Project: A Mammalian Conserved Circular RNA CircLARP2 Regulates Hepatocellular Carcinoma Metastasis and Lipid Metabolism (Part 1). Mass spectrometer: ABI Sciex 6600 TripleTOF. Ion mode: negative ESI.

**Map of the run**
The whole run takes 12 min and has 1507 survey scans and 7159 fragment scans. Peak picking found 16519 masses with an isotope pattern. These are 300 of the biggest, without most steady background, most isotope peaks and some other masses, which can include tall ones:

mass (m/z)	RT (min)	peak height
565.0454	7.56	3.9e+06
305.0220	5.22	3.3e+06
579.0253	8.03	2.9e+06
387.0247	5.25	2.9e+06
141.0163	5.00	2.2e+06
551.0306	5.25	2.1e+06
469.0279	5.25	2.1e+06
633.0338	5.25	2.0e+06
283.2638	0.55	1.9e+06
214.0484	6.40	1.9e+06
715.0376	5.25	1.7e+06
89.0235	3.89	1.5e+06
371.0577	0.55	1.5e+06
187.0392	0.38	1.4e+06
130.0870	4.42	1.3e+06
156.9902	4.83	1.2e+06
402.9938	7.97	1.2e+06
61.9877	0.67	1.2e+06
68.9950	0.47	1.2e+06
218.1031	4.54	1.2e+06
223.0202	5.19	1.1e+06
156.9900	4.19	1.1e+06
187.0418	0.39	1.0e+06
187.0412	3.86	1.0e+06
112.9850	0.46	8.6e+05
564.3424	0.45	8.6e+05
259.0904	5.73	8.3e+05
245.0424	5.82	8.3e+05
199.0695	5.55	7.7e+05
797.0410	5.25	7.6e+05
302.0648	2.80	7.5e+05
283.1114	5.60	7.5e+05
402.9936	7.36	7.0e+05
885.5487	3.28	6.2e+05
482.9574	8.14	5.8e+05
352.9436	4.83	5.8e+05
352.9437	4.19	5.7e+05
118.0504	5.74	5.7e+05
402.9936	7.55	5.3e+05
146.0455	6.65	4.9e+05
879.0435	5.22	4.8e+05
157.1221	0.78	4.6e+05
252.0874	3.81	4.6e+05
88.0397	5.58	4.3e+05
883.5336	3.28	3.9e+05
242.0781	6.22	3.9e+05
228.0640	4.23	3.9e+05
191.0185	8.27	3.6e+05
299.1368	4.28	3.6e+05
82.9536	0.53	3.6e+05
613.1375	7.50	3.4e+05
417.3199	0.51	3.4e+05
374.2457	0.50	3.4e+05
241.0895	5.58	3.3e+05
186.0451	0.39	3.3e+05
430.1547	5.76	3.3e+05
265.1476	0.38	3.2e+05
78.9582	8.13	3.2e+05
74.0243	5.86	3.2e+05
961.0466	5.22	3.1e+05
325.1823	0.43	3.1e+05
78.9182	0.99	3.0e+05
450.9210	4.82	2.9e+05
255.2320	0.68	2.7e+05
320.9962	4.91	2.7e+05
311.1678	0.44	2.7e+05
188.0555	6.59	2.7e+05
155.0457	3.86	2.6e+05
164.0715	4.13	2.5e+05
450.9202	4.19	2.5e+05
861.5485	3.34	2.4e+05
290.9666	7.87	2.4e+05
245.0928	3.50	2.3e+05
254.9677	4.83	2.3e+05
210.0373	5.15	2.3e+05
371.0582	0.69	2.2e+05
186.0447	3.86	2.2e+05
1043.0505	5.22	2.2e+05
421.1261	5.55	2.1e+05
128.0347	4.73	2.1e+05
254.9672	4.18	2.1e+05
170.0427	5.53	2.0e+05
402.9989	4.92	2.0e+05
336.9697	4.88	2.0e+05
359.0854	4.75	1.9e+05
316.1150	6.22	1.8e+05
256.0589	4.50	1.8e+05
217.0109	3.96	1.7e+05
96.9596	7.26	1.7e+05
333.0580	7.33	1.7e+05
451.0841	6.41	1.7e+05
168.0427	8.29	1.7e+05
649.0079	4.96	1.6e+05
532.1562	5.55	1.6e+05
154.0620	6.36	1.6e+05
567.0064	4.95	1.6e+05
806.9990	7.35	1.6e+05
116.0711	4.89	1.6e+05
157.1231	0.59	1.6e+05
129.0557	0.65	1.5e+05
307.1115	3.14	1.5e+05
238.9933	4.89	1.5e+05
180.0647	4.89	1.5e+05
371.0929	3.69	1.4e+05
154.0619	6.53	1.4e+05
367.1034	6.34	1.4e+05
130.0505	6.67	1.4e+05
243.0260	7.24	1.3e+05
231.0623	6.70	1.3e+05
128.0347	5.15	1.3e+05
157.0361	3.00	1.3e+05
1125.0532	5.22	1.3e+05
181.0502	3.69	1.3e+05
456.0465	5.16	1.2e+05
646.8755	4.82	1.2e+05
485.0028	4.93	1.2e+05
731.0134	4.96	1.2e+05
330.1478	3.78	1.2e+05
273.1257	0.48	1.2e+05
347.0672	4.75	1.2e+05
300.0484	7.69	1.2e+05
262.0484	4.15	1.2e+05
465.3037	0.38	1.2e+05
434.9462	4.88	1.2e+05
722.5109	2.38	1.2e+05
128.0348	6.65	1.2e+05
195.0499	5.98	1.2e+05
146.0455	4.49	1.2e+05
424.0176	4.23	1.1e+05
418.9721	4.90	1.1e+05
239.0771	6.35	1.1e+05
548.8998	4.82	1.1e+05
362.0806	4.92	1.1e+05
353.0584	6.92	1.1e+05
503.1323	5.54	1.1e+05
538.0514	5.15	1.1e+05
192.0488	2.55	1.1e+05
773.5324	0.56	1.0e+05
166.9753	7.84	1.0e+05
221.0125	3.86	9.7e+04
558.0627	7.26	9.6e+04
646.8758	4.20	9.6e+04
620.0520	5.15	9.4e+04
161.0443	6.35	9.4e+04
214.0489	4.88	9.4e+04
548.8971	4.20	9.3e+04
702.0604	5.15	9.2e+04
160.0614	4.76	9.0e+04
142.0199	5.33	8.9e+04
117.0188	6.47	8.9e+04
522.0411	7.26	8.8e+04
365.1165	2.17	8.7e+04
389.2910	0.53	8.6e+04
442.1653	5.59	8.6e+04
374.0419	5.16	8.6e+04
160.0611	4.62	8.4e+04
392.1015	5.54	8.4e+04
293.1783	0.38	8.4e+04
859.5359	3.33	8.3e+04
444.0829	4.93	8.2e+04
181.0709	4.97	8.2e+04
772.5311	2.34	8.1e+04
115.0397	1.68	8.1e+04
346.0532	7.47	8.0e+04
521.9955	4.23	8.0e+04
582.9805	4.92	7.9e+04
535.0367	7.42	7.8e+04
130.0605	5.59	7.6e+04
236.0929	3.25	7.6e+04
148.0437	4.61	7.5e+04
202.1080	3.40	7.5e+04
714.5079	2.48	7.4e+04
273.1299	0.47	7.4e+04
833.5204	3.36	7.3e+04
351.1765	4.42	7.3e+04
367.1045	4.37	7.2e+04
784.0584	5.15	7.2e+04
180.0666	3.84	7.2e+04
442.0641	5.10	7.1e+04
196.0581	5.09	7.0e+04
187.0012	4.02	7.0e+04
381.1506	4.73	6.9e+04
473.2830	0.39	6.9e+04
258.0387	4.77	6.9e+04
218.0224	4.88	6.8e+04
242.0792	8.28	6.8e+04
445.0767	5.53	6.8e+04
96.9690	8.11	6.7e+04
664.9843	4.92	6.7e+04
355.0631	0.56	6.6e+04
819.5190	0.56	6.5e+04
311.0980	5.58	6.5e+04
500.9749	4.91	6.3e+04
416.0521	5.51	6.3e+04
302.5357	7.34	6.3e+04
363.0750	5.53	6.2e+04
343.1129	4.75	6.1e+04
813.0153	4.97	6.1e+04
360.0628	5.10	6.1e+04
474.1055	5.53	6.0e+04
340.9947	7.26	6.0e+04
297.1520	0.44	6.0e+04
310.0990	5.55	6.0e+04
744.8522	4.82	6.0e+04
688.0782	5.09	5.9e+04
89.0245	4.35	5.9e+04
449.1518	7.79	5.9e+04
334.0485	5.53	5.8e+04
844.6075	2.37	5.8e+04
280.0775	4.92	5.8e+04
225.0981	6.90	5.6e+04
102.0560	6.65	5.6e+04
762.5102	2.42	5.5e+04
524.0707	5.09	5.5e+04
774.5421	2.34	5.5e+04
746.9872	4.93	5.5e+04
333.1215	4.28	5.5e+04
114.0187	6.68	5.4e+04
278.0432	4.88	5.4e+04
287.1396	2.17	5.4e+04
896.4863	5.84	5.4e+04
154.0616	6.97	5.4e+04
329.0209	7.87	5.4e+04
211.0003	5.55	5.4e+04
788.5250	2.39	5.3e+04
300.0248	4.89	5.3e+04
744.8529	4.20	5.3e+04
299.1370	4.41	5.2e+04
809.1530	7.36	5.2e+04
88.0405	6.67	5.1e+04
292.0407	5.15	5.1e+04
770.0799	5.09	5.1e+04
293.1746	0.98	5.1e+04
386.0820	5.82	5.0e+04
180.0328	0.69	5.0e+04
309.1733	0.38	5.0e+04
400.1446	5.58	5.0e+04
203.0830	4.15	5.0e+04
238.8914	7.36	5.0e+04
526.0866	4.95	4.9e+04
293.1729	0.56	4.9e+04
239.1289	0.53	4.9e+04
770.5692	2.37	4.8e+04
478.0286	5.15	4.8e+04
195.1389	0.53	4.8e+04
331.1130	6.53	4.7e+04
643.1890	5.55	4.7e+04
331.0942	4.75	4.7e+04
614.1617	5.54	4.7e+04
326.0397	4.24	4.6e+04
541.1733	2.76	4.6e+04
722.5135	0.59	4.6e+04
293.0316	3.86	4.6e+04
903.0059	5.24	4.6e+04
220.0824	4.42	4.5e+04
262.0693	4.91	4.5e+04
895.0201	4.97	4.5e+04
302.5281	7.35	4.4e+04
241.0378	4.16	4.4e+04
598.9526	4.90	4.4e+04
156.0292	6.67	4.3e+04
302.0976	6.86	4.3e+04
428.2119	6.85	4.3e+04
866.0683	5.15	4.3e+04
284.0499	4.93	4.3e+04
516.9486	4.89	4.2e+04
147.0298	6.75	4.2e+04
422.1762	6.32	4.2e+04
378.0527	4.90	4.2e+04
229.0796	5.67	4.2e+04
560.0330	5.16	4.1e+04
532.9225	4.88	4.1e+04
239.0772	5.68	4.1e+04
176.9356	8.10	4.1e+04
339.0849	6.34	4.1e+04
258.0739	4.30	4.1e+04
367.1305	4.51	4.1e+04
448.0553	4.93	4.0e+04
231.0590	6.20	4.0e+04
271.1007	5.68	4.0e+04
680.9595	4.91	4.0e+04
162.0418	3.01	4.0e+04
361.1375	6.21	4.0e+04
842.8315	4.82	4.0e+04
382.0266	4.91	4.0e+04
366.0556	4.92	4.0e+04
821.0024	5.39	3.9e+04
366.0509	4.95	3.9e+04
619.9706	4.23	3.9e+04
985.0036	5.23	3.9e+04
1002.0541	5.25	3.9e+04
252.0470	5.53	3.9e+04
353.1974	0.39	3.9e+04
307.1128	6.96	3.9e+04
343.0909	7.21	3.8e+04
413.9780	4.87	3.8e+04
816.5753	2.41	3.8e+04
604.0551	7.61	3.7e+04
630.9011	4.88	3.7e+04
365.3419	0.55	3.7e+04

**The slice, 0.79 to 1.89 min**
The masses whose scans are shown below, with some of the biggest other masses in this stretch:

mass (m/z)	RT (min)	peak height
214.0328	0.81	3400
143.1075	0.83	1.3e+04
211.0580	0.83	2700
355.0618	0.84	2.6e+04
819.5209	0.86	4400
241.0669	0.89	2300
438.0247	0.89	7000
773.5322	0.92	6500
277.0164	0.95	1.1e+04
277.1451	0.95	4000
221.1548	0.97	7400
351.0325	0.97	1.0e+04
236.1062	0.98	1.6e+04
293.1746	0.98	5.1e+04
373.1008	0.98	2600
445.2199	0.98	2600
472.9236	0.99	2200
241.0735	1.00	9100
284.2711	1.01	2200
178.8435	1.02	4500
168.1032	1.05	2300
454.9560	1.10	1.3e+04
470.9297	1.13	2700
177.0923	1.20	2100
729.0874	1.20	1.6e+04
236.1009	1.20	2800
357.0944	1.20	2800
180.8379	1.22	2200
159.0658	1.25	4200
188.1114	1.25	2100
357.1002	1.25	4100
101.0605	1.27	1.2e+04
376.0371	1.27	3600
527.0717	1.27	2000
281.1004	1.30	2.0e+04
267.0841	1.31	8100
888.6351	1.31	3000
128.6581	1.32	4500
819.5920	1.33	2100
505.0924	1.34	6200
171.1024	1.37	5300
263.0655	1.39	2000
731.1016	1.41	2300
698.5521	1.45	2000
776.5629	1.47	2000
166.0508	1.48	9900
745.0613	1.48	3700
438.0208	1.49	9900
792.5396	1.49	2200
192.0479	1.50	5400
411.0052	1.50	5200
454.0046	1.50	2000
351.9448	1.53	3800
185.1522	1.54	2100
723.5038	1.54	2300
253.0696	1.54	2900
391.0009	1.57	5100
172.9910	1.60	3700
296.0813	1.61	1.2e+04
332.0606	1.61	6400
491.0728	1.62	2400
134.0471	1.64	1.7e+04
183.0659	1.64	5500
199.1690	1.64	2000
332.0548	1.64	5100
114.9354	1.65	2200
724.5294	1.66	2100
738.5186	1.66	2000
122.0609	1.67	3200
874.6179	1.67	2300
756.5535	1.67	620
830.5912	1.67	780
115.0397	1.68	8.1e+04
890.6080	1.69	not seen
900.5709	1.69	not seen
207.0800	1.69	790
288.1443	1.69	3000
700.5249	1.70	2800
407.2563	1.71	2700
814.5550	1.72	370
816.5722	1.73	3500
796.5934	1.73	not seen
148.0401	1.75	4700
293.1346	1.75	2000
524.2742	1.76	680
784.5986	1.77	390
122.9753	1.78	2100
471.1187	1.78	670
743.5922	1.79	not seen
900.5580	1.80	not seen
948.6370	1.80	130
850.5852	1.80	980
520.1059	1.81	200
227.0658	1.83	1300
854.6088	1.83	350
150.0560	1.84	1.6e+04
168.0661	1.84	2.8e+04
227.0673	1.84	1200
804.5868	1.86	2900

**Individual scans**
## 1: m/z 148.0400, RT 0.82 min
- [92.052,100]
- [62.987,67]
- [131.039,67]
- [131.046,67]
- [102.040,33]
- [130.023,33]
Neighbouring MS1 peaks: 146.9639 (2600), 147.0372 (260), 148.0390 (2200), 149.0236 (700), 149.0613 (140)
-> Ion formula C8H6NO2-; adduct and structure open. This scan alone may not settle the call.

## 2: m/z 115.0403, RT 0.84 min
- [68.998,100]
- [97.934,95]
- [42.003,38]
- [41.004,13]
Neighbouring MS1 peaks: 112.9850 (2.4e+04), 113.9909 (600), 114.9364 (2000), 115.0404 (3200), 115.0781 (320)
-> Assigned ions: 68.998 C3HO2-, 41.004 C2HO-. Best ion formula, uncertain: C5H7O3-.

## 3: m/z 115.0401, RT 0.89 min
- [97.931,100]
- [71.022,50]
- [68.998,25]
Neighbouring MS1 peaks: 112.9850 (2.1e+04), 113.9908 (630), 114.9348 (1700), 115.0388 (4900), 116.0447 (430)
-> Likely formula C5H8O3 ([M-H]-, ion C5H7O3-). Much of the strong signal is not assigned to this ion.

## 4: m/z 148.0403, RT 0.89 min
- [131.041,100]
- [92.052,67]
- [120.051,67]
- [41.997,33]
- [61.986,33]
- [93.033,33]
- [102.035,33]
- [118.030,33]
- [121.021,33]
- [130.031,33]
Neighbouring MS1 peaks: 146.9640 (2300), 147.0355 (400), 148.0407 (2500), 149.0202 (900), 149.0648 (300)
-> Assigned ions: 92.052 C6H6N-, 41.997 CNO-. Ion formula C8H6NO2-; adduct and structure open.

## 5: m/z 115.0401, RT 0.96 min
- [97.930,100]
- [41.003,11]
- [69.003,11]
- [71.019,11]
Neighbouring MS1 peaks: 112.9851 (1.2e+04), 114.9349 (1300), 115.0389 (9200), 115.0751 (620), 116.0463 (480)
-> Best ion formula, uncertain: C5H7O3-. Much of the strong signal is not assigned to this ion.

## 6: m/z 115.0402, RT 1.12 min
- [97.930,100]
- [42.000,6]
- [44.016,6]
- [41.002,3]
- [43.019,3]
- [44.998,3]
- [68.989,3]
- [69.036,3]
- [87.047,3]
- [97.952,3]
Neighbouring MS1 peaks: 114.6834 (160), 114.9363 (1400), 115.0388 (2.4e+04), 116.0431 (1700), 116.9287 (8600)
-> Likely formula C5H8O3 ([M-H]-, ion C5H7O3-). Much of the strong signal is not assigned to this ion.

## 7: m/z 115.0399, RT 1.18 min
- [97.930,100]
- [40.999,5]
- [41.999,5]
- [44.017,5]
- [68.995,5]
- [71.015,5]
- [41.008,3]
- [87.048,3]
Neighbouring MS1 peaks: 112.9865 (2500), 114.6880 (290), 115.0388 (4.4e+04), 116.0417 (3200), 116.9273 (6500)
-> Likely formula C5H8O3 ([M-H]-, ion C5H7O3-). Much of the strong signal is not assigned to this ion.

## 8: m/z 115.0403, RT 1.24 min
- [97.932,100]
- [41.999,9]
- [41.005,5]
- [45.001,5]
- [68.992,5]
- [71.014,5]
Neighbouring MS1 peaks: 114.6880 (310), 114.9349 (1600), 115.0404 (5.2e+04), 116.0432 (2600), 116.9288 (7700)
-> Likely formula C5H8O3 ([M-H]-, ion C5H7O3-). Much of the strong signal is not assigned to this ion.

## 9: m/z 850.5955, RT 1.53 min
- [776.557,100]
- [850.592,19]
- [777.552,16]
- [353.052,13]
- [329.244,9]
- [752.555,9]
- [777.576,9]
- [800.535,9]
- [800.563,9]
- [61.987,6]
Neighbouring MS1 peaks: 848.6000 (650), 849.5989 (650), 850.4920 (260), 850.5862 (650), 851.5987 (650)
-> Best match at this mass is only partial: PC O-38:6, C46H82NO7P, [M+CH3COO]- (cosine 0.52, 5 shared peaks). Formula: undetermined.

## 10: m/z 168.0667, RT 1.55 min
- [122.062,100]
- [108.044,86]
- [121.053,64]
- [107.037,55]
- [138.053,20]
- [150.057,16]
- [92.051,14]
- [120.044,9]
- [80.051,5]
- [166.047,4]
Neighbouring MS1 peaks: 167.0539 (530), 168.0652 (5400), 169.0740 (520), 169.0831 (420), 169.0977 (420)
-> [M-H]-, C8H11NO3, Cc1ncc(CO)c(CO)c1O, pyridoxine [level 2] A positional isomer or stereoisomer could give the same spectrum. Class: Organoheterocyclic compounds > Pyridines and derivatives.

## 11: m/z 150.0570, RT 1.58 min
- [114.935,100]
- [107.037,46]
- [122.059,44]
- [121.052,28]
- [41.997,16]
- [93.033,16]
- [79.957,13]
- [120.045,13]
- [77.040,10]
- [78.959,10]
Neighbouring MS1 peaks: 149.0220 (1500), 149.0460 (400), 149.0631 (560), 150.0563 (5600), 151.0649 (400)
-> Elutes with scan 10, and the two masses fit one molecule, C8H11NO3, as [M-H]- there and [M-H-H2O]- here. That would make the ion C8H8NO2-.

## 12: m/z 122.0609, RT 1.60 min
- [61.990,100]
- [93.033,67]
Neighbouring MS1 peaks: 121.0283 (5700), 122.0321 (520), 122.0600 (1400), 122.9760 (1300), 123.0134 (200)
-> Best ion formula, uncertain: C7H8NO-. May be an in-source fragment. Much of the strong signal is not assigned to this ion.

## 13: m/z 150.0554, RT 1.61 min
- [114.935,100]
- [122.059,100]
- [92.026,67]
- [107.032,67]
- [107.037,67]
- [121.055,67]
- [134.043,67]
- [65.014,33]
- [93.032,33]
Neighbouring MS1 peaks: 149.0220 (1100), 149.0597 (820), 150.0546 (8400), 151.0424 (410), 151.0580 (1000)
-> Comes out with scan 10, and the two masses fit one molecule, C8H11NO3, as [M-H]- there and [M-H-H2O]- here. So this ion is probably C8H8NO2-.

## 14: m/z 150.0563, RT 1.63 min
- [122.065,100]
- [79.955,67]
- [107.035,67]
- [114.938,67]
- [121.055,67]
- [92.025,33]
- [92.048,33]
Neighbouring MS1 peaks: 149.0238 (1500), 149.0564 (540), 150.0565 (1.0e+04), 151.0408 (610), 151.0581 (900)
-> Comes out with scan 10, and the two masses fit one molecule, C8H11NO3, as [M-H]- there and [M-H-H2O]- here. So this ion is probably C8H8NO2-.

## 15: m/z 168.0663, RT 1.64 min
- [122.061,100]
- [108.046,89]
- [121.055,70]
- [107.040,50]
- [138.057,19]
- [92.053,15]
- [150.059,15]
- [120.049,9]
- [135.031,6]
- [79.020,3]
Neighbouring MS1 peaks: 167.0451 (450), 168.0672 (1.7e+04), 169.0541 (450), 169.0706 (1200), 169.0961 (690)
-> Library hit: pyridoxine; C8H11NO3; [M-H]-; Cc1ncc(CO)c(CO)c1O. A positional isomer or stereoisomer could give the same spectrum. Class: Organoheterocyclic compounds / Pyridines and derivatives.

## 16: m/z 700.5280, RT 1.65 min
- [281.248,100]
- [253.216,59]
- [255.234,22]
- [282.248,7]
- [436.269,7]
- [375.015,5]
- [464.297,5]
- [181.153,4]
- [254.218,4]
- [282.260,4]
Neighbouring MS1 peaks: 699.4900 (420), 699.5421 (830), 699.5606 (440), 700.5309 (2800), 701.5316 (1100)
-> Tentatively the lipid PE O-34:2 (C39H76NO7P, [M-H]-). This scan alone may not settle the call. (p = 0.69)

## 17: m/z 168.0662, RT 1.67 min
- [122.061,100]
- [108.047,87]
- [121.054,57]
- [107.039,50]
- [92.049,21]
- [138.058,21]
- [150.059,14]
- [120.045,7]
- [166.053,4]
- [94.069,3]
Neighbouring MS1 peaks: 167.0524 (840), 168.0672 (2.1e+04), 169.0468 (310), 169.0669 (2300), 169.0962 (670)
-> Ion formula C8H10NO3-; adduct and structure open. Another ion of the same compound would help confirm this. (p = 0.96)

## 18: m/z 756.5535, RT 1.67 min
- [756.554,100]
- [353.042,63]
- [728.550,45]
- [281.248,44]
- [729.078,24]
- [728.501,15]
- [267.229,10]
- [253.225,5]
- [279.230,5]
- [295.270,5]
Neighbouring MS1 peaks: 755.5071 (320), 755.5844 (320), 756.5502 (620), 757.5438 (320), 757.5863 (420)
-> Best ion formula, uncertain: C42H79NO8P-. The spectrum may be mixed.

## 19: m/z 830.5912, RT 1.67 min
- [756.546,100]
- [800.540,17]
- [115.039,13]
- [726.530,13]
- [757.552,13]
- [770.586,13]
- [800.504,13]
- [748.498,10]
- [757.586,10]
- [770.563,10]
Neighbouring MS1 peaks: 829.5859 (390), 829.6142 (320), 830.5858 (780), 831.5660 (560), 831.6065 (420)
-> Assigned product ions: 800.540 C43H79NO10P-, 770.563 C43H81NO8P-, 756.546 C42H79NO8P-, 115.039 C5H7O3-. [M+CH3COO]- of C43H82NO8P; a weak lead is CCCCCCCCC=CCCCCCCCC(=O)OCC(COP(=O)(O)OCCN(C)C)OC(=O)CCCCCCCC=CCCCCCCCC or something close to it. (p = 0.58) Class: Glycerophospholipids.

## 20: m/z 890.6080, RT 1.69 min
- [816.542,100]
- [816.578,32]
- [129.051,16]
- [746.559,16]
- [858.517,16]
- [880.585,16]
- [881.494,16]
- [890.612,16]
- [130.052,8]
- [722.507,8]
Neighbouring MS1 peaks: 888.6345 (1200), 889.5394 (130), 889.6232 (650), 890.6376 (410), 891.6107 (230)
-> Ion formula C47H89NO12P-; adduct and structure open. Another ion of the same compound would help confirm this. (p = 0.93)

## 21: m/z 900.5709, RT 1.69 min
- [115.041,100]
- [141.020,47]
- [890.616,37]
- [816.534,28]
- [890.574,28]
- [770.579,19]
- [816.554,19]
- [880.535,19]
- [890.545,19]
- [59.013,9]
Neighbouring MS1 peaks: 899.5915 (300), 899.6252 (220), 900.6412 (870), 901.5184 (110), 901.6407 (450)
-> Best ion formula, uncertain: C49H84NNaO10P-. Another ion of the same compound would help confirm this. (p = 0.55)

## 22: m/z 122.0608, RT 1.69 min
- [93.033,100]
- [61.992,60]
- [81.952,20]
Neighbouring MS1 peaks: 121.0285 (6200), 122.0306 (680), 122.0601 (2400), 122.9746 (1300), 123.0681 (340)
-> Best ion formula, uncertain: C7H8NO-. Another ion of the same compound would help confirm this. (p = 0.86)

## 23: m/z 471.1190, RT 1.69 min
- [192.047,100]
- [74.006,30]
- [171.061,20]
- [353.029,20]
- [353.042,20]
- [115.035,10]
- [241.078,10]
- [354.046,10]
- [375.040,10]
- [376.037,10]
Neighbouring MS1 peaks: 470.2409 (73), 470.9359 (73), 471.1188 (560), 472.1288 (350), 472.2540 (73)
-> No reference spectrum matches. Formula candidates: C18H23N4O9S- 0.21.

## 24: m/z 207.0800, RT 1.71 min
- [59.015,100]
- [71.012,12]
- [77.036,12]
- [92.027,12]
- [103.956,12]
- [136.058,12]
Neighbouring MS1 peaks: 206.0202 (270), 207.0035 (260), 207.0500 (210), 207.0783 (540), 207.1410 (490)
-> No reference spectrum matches. Formula candidates: C7H15N2O3S- 0.52. If right, neutral C7H16N2O3S, [M-H]-. Small ions: 59.015 C2H3O2-. The spectrum may be mixed.

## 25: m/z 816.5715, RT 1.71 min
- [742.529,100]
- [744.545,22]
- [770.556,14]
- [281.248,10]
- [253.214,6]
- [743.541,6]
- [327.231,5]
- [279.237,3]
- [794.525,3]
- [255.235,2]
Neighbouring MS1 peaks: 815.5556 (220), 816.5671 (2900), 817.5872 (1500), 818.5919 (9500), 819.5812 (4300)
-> Ion formula C44H83NO10P-; adduct and structure open. (p = 0.98) Class: Glycerophospholipids.

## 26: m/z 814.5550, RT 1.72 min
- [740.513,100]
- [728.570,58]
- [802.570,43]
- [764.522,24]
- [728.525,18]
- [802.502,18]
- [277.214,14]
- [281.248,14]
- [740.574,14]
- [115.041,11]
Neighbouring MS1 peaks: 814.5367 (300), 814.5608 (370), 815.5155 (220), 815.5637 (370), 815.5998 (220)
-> Assigned ions: 281.248 C18H33O2-, 277.214 C18H29O2-. Best ion formula, uncertain: C44H81NO10P-. The spectrum may be mixed.

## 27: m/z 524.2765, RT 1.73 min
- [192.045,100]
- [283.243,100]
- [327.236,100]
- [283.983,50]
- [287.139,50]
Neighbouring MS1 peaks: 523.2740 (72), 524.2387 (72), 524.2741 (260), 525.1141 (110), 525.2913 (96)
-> Tentatively the lipid LPE 22:6 (C27H44NO7P, [M-H]-). (p = 0.67)

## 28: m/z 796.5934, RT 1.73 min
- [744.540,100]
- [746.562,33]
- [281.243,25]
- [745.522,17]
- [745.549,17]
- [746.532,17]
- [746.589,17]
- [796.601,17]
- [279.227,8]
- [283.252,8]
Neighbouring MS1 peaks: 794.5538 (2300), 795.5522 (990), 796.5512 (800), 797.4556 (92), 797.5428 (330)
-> Best ion formula, uncertain: C45H83NO8P-. Another ion of the same compound would help confirm this. (p = 0.71)

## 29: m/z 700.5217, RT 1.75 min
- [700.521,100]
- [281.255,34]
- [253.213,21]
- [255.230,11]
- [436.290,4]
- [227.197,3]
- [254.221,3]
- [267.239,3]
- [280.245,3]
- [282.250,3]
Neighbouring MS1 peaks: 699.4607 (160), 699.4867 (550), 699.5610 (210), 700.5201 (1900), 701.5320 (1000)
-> Best ion formula, uncertain: C39H75NO7P-.

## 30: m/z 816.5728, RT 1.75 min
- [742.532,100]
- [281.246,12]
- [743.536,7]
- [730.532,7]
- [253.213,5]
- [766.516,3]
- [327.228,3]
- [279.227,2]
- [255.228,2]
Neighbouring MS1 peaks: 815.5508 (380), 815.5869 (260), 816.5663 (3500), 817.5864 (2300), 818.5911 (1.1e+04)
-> Assigned product ions: 742.532 C41H77NO8P-, 281.246 C18H33O2-. Lipid PC 34:2 (C42H80NO8P, [M+CH3COO]-); chains and positions are not fixed. (p = 0.94)

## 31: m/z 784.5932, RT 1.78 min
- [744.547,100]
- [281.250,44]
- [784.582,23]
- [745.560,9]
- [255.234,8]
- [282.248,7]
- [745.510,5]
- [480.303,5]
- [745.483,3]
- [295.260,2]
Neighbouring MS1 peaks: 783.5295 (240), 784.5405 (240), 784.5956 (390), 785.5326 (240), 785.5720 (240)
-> Best ion formula, uncertain: C44H83NO8P-. Another ion of the same compound would help confirm this. (p = 0.60) The spectrum may be mixed.

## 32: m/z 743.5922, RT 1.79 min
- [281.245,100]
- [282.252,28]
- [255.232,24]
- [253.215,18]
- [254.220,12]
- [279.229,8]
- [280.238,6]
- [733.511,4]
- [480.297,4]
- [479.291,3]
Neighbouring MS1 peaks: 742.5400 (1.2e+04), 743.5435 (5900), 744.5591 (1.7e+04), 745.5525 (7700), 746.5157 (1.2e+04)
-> Assigned product ions: 281.245 C18H33O2-, 255.232 C16H31O2-, 253.215 C16H29O2-. Best ion formula, uncertain: C45H79N2O6-. (p = 0.59)

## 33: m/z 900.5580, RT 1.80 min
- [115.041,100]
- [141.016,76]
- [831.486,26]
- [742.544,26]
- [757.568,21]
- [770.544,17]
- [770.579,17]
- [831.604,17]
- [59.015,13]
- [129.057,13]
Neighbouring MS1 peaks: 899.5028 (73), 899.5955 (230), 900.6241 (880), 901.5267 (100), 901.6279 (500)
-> Best ion formula, uncertain: C48H84ClNO10P-. Another ion of the same compound would help confirm this.

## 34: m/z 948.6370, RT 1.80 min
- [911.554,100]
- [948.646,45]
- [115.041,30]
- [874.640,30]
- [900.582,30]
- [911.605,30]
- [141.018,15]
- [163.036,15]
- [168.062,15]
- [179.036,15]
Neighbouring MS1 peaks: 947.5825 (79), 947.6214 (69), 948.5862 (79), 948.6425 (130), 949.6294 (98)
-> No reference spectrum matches. Formula: undetermined. Losses from the precursor: C2H2O3 to 874.640.

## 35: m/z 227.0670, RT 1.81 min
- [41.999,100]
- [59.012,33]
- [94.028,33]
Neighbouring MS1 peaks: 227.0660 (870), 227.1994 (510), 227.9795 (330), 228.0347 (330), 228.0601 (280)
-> Best ion formula, uncertain: C9H11N2O5-. (p = 0.52) The spectrum may be mixed.

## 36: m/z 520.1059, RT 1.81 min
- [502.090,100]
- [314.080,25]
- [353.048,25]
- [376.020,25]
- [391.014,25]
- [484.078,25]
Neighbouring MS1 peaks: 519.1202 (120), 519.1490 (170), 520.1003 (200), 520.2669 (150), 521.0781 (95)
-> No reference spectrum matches. Formula candidates: C30H18NO8- 0.13.

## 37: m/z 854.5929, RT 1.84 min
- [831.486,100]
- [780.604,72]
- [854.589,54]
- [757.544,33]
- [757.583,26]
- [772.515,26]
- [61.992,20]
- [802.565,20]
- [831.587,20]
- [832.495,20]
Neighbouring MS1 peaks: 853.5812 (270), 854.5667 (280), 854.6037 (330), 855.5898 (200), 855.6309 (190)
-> Best ion formula, uncertain: C47H85NO10P-.

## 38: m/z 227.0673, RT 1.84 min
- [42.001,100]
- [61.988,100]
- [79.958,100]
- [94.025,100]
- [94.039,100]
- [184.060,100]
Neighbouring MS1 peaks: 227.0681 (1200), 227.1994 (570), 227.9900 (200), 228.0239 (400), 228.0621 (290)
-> Ion formula C9H11N2O5-; adduct and structure open. (p = 0.98)

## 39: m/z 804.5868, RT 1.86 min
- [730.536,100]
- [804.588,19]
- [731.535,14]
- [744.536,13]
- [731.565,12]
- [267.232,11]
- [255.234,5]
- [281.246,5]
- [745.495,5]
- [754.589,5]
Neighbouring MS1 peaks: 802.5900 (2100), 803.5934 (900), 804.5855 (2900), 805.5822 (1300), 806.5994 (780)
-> Best ion formula, uncertain: C47H83NO7P-. Another ion of the same compound would help confirm this.

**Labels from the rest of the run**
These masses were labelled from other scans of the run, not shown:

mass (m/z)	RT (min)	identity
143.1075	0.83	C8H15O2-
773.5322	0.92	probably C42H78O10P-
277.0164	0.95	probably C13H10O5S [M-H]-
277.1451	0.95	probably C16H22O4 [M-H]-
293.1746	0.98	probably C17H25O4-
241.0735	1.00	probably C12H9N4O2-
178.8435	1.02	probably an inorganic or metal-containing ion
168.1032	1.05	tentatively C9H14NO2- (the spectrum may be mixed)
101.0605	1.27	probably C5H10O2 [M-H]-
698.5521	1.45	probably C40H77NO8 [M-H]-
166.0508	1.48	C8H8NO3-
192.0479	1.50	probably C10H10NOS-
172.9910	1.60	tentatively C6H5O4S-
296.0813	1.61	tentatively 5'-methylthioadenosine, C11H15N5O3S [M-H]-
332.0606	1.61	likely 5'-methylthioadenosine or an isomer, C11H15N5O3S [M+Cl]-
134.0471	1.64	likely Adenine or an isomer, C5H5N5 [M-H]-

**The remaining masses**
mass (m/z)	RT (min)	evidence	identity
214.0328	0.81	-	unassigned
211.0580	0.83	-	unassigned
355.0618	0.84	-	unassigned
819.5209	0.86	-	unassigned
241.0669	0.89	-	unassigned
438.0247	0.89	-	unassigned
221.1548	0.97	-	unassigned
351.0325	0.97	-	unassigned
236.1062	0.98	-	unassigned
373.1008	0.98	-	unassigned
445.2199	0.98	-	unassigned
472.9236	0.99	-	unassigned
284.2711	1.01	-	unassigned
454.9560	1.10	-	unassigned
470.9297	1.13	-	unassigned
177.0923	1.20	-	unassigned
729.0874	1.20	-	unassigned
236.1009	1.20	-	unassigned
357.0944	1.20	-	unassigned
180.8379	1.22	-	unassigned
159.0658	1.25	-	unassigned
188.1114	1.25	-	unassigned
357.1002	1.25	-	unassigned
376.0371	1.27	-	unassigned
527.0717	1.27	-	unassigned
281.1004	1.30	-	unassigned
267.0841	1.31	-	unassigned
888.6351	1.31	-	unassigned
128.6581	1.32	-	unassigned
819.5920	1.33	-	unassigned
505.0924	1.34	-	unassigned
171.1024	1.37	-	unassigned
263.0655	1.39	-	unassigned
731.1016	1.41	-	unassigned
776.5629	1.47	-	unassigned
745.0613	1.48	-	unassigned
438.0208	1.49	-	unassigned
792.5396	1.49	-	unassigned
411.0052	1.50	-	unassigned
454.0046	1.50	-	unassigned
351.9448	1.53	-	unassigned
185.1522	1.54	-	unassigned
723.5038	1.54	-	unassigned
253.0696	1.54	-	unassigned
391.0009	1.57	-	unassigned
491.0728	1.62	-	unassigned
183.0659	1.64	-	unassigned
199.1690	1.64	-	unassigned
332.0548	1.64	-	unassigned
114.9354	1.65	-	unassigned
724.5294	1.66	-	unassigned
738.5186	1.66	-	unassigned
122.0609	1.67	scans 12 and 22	tentatively C7H8NO- (the spectrum may be mixed)
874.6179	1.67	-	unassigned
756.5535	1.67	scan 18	tentatively C42H79NO8P- (the spectrum may be mixed)
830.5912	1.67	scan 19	tentatively CCCCCCCCC=CCCCCCCCC(=O)OCC(COP(=O)(O)OCCN(C)C)OC(=O)CCCCCCCC=CCCCCCCCC or an isomer, C43H82NO8P [M+CH3COO]-
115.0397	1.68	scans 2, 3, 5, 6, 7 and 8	probably C5H8O3 [M-H]- (the spectrum may be mixed)
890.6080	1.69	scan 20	probably C47H89NO12P- (not in the survey scan, so doubtful)
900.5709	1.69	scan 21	tentatively C49H84NNaO10P- (not in the survey scan, so doubtful)
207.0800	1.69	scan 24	unassigned
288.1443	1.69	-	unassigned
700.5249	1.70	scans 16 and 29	tentatively PE O-34:2, C39H76NO7P [M-H]-
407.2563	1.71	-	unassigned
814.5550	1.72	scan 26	tentatively C44H81NO10P- (the spectrum may be mixed)
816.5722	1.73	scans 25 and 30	PC 34:2, C42H80NO8P [M+CH3COO]-
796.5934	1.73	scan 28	tentatively C45H83NO8P- (not in the survey scan, so doubtful)
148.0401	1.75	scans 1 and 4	probably C8H6NO2-
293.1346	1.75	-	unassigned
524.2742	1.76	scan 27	tentatively LPE 22:6, C27H44NO7P [M-H]-
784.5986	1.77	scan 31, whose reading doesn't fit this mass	unassigned
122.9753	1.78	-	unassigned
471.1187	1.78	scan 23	unassigned
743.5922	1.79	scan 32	tentatively C45H79N2O6- (not in the survey scan, so doubtful)
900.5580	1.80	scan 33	tentatively C48H84ClNO10P- (not in the survey scan, so doubtful)
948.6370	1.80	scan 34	unassigned
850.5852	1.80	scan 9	unassigned
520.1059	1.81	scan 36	unassigned
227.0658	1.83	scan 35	tentatively C9H11N2O5- (the spectrum may be mixed)
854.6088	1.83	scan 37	tentatively C47H85NO10P-
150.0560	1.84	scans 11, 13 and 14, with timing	probably [M-H-H2O]- of the molecule that gives 168.0661 (putatively pyridoxine)
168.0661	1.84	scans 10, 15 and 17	putatively pyridoxine, C8H11NO3 [M-H]-
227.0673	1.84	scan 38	C9H11N2O5-
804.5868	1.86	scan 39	tentatively C47H83NO7P-

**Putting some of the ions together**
- At 1.84 min, 2 masses probably come from one molecule, putatively pyridoxine (C8H11NO3): 168.0661 [M-H]- and 150.0560 [M-H-H2O]-.